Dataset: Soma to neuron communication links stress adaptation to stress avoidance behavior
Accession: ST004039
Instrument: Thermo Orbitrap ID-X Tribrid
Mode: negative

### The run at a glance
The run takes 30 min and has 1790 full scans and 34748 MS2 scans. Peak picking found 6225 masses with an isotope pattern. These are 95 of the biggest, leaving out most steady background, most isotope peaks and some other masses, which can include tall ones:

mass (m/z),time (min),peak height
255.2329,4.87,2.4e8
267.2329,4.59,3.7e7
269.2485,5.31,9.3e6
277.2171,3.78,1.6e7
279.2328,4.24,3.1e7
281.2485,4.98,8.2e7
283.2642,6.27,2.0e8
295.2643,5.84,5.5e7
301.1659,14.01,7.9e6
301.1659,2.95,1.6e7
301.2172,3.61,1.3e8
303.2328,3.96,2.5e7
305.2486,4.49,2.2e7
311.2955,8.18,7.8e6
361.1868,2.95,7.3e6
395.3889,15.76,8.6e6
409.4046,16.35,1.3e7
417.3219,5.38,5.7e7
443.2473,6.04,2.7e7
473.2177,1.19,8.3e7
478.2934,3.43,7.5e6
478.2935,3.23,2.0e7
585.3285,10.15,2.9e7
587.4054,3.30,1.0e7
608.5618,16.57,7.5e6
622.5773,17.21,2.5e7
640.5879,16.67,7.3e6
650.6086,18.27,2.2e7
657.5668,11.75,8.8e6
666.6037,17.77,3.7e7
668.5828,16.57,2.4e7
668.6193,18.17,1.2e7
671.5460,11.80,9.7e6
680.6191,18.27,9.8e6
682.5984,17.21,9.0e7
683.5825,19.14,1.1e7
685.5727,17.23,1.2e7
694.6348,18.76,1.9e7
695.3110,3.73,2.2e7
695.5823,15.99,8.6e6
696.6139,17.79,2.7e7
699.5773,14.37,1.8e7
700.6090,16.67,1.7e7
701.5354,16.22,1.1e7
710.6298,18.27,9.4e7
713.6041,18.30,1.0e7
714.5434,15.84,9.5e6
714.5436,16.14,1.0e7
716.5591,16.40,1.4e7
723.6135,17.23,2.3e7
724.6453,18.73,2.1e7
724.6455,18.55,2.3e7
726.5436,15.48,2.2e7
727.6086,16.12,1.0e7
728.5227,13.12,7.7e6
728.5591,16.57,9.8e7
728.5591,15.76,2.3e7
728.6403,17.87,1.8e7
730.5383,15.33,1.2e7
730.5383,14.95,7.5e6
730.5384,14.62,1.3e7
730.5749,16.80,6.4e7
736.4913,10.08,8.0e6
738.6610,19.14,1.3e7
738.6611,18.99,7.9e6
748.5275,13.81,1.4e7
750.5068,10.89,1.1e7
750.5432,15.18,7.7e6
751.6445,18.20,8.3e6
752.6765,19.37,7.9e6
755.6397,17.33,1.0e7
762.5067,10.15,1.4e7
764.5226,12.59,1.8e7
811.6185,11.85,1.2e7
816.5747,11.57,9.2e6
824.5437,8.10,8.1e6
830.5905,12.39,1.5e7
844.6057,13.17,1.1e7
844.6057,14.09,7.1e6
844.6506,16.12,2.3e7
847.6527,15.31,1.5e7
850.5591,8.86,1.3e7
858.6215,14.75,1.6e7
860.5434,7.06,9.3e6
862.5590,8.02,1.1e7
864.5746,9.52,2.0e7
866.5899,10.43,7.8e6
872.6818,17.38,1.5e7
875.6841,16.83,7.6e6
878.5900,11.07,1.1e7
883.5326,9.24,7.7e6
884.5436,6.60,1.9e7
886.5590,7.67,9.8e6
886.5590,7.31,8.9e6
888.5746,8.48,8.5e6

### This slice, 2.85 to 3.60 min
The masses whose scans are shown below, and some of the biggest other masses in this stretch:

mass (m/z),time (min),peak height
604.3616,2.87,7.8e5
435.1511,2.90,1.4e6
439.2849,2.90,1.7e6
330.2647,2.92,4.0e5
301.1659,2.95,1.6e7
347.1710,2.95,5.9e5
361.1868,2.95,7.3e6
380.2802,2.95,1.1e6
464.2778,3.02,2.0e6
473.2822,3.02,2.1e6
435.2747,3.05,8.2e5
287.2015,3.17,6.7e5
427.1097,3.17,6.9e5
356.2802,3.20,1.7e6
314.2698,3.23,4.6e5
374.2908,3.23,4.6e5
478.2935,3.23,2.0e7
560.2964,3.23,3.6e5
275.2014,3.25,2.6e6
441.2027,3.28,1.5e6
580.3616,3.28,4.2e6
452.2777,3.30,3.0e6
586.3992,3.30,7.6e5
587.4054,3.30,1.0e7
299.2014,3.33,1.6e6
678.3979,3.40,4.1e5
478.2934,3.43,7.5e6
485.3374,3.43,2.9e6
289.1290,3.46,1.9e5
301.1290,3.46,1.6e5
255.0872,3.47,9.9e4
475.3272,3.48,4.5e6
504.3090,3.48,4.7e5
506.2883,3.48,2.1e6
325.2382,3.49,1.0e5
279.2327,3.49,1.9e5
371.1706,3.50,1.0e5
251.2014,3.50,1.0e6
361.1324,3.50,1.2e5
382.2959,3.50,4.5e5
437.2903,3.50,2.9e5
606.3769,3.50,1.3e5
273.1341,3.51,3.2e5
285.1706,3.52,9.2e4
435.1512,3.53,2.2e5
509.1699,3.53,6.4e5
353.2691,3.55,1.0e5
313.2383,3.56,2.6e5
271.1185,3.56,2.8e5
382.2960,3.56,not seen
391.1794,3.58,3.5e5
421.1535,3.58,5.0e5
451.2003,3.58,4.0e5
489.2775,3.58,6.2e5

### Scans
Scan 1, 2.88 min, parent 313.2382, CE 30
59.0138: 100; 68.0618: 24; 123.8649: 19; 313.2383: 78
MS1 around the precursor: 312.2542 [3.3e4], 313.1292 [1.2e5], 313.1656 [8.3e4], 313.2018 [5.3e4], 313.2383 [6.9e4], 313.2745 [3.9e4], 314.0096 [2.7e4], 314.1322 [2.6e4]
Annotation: The ion is C18H33O4-.
Peaks: 59.0138 = C2H3O2-; 313.2383 = C18H33O4- (precursor)

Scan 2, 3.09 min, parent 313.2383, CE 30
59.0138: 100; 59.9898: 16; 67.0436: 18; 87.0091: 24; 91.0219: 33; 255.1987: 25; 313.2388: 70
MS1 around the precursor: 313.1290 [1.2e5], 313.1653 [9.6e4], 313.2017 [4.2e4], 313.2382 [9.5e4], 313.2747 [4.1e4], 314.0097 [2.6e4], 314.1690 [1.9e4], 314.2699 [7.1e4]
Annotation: The ion is C18H33O4-. This scan alone may not settle the call. The spectrum may be mixed.
Peaks: 59.0138 = C2H3O2-; 87.0091 = C3H3O3-; 313.2388 = C18H33O4- (precursor)

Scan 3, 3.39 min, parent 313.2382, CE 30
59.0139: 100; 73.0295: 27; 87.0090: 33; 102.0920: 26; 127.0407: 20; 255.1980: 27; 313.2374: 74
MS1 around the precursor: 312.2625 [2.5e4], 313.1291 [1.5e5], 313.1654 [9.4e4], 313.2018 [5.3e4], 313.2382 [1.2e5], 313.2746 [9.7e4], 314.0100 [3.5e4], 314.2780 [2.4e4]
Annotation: Best ion formula, uncertain: C18H33O4-. The spectrum may be mixed.
Peaks: 59.0139 = C2H3O2-; 73.0295 = C3H5O2-; 87.0090 = C3H3O3-; 127.0407 = C6H7O3-; 313.2374 = C18H33O4- (precursor)

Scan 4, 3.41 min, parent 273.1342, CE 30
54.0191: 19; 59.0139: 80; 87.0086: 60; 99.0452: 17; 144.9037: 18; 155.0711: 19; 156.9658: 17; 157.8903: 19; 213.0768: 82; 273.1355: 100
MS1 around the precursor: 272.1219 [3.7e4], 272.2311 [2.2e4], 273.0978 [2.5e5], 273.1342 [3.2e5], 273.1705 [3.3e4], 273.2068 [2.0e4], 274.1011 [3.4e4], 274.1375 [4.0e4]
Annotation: The ion is C13H21O6-.
Peaks: 59.0139 = C2H3O2-; 87.0086 = C3H3O3-; 99.0452 = C5H7O2-; 155.0711 = C8H11O3-; 213.0768 = C10H13O5- (loss of C3H8O); 273.1355 = C13H21O6- (precursor)

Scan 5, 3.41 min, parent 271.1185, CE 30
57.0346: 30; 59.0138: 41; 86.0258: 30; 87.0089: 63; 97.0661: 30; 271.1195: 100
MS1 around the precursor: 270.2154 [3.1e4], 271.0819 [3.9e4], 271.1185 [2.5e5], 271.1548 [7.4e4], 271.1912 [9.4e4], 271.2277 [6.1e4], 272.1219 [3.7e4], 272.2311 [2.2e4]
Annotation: The ion is C13H19O6-.
Peaks: 57.0346 = C3H5O-; 59.0138 = C2H3O2-; 87.0089 = C3H3O3-; 97.0661 = C6H9O-; 271.1195 = C13H19O6- (precursor)

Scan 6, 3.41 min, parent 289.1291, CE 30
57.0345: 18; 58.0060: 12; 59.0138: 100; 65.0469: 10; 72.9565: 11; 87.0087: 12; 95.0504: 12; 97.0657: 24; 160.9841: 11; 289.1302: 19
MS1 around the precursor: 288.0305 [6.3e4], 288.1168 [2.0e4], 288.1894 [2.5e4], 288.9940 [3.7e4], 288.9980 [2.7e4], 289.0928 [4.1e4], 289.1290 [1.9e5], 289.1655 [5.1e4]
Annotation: Best ion formula, uncertain: C13H21O7-.
Peaks: 57.0345 = C3H5O-; 59.0138 = C2H3O2-; 87.0087 = C3H3O3-; 95.0504 = C6H7O-; 97.0657 = C6H9O-; 289.1302 = C13H21O7- (precursor)

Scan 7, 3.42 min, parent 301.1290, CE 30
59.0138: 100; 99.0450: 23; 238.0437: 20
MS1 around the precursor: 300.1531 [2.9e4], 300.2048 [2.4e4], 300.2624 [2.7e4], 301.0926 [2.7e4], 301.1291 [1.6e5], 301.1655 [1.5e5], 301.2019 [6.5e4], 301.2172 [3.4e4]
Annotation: The ion is C14H21O7-.
Peaks: 59.0138 = C2H3O2-; 99.0450 = C5H7O2-

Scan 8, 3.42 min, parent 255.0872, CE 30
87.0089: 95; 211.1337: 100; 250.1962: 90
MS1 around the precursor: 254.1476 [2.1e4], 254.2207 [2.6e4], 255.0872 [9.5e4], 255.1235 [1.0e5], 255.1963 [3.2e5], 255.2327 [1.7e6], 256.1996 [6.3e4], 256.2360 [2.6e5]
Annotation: The ion is C12H15O6-. This scan alone may not settle the call. The spectrum may be mixed.

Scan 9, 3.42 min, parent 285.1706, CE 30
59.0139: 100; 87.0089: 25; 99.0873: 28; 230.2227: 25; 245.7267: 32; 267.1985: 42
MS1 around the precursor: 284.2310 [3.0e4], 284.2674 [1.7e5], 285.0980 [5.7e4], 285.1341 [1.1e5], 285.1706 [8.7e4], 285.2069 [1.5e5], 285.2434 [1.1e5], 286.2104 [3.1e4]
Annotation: Best ion formula, uncertain: C15H25O5-. This scan alone may not settle the call. The spectrum may be mixed.

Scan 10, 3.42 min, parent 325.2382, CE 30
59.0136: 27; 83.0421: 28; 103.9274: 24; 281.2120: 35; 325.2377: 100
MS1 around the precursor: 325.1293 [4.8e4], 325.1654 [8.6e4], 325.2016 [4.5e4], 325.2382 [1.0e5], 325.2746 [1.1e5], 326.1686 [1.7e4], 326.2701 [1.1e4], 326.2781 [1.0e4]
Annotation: Best ion formula, uncertain: C19H33O4-. The spectrum may be mixed.
Peaks: 59.0136 = C2H3O2-; 281.2120 = C17H29O3- (loss of C2H4O); 325.2377 = C19H33O4- (precursor)

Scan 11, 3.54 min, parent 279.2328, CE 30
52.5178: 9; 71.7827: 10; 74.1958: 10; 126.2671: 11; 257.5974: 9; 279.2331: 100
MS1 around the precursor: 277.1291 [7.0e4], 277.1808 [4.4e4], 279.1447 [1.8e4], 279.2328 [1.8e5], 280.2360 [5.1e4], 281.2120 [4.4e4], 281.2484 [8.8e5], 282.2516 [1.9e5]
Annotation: The ion is C18H31O2-. This scan alone may not settle the call.

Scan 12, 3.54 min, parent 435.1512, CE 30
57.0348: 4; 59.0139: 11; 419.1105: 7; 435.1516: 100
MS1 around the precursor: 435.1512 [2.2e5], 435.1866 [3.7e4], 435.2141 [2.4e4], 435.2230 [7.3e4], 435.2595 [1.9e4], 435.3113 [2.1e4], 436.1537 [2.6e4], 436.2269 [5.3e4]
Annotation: Best ion formula, uncertain: C18H27O12-. This scan alone may not settle the call.
Peaks: 57.0348 = C3H5O-; 59.0139 = C2H3O2-; 435.1516 = C18H27O12- (precursor)

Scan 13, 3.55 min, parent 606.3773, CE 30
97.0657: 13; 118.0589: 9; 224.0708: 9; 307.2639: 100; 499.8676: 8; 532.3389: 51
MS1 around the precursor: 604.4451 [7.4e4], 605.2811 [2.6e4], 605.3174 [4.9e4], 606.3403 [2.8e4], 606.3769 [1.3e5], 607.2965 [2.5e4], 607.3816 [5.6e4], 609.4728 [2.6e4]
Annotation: The ion is C30H57NO9P-. Likely class: Glycerophospholipids.
Peaks: 97.0657 = C6H9O-; 224.0708 = C14H10NO2-; 307.2639 = C20H35O2-

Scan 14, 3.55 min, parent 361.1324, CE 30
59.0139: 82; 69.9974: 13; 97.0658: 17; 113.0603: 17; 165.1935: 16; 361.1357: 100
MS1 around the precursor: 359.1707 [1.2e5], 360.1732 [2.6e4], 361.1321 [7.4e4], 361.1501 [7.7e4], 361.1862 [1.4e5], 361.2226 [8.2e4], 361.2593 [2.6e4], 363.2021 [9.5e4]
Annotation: Candidate ion formulas, none certain: C18H22N2O4P- 0.16. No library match. The spectrum may be mixed.

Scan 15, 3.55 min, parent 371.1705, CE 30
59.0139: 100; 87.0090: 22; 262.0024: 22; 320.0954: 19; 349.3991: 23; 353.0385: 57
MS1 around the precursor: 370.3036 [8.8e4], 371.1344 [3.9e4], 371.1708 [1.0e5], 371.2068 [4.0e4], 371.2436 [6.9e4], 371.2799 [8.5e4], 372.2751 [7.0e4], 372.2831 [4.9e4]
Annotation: Best ion formula, uncertain: C18H27O8-. This scan alone may not settle the call. The spectrum may be mixed.
Peaks: 59.0139 = C2H3O2-; 87.0090 = C3H3O3-

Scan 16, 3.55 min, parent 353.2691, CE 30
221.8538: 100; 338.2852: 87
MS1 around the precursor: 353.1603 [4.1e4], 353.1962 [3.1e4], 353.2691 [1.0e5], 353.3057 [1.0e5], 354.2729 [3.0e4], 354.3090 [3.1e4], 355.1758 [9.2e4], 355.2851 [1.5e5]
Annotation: Best ion formula, uncertain: C21H37O4-. This scan alone may not settle the call. The spectrum may be mixed.

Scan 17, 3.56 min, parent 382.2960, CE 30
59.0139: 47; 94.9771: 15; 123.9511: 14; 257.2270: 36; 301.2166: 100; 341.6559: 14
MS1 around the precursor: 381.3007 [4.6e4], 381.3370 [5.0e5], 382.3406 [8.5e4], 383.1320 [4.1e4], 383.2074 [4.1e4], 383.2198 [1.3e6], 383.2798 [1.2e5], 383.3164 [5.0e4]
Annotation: The ion is C22H40NO4-. This scan alone may not settle the call.
Peaks: 59.0139 = C2H3O2-; 257.2270 = C19H29-; 301.2166 = C20H29O2-

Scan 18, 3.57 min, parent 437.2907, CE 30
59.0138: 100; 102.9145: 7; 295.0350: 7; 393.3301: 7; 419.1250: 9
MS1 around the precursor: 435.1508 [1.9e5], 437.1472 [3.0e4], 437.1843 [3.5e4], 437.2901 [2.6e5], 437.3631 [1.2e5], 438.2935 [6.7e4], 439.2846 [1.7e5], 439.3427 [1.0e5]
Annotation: Best ion formula, uncertain: C25H41O6-. This scan alone may not settle the call.
Peaks: 59.0138 = C2H3O2-

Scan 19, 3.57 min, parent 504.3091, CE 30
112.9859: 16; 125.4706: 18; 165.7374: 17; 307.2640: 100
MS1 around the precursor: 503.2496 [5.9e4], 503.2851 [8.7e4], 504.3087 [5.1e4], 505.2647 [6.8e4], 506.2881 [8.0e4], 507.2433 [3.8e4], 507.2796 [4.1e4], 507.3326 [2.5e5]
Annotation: A weak lead: LPE 20:2, C25H48NO7P, [M-H]-. This scan alone may not settle the call.
Peaks: 307.2640 = C20H35O2-

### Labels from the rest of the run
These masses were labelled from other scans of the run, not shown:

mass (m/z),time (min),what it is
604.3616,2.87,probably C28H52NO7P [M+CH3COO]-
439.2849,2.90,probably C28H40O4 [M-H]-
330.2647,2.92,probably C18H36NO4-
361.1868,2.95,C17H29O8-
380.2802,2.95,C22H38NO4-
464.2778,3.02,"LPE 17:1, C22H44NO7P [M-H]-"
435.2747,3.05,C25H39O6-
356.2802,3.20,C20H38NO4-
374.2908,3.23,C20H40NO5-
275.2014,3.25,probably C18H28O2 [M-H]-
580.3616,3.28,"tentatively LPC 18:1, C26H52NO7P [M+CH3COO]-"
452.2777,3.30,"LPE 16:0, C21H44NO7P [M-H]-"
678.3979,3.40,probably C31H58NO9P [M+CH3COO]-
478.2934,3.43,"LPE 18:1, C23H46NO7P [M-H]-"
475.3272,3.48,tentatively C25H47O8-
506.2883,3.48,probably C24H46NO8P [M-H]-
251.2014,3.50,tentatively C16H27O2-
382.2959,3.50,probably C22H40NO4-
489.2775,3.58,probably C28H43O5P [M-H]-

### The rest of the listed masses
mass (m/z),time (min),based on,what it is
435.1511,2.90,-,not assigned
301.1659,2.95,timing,probably [M-H]- of the molecule that gives 361.1868 (C15H26O6)
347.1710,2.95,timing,probably [M+HCOO]- of the molecule that gives 361.1868 (C15H26O6)
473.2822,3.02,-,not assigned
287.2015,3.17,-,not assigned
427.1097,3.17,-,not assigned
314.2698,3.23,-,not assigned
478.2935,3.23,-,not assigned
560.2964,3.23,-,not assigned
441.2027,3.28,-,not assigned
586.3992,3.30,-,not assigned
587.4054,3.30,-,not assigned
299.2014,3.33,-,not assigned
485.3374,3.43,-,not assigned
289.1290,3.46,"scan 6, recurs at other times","tentatively C13H21O7- (perhaps background, or a peak's tail)"
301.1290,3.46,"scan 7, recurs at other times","C14H21O7- (perhaps background, or a peak's tail)"
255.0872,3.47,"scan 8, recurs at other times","probably C12H15O6- (the spectrum may be mixed) (perhaps background, or a peak's tail)"
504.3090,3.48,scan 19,"tentatively LPE 20:2, C25H48NO7P [M-H]-"
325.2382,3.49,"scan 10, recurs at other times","tentatively C19H33O4- (the spectrum may be mixed) (perhaps background, or a peak's tail)"
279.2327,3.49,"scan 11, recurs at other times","probably C18H31O2- (perhaps background, or a peak's tail)"
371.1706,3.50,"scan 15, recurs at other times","tentatively C18H27O8- (the spectrum may be mixed) (perhaps background, or a peak's tail)"
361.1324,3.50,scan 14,not assigned
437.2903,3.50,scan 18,tentatively C25H41O6-
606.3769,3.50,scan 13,C30H57NO9P-
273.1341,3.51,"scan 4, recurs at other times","C13H21O6- (perhaps background, or a peak's tail)"
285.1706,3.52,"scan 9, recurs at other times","tentatively C15H25O5- (the spectrum may be mixed) (perhaps background, or a peak's tail)"
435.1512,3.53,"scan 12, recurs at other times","tentatively C18H27O12- (perhaps background, or a peak's tail)"
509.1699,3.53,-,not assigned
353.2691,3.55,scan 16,tentatively C21H37O4- (the spectrum may be mixed)
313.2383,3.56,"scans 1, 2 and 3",C18H33O4-
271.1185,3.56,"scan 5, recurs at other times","C13H19O6- (perhaps background, or a peak's tail)"
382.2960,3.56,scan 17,"probably C22H40NO4- (not in the survey scan, so doubtful)"
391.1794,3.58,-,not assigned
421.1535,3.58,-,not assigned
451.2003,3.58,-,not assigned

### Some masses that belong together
- At 2.95 min, 3 masses probably come from one molecule, C15H26O6: 361.1868 [M+CH3COO]-, 301.1659 [M-H]- and 347.1710 [M+HCOO]-.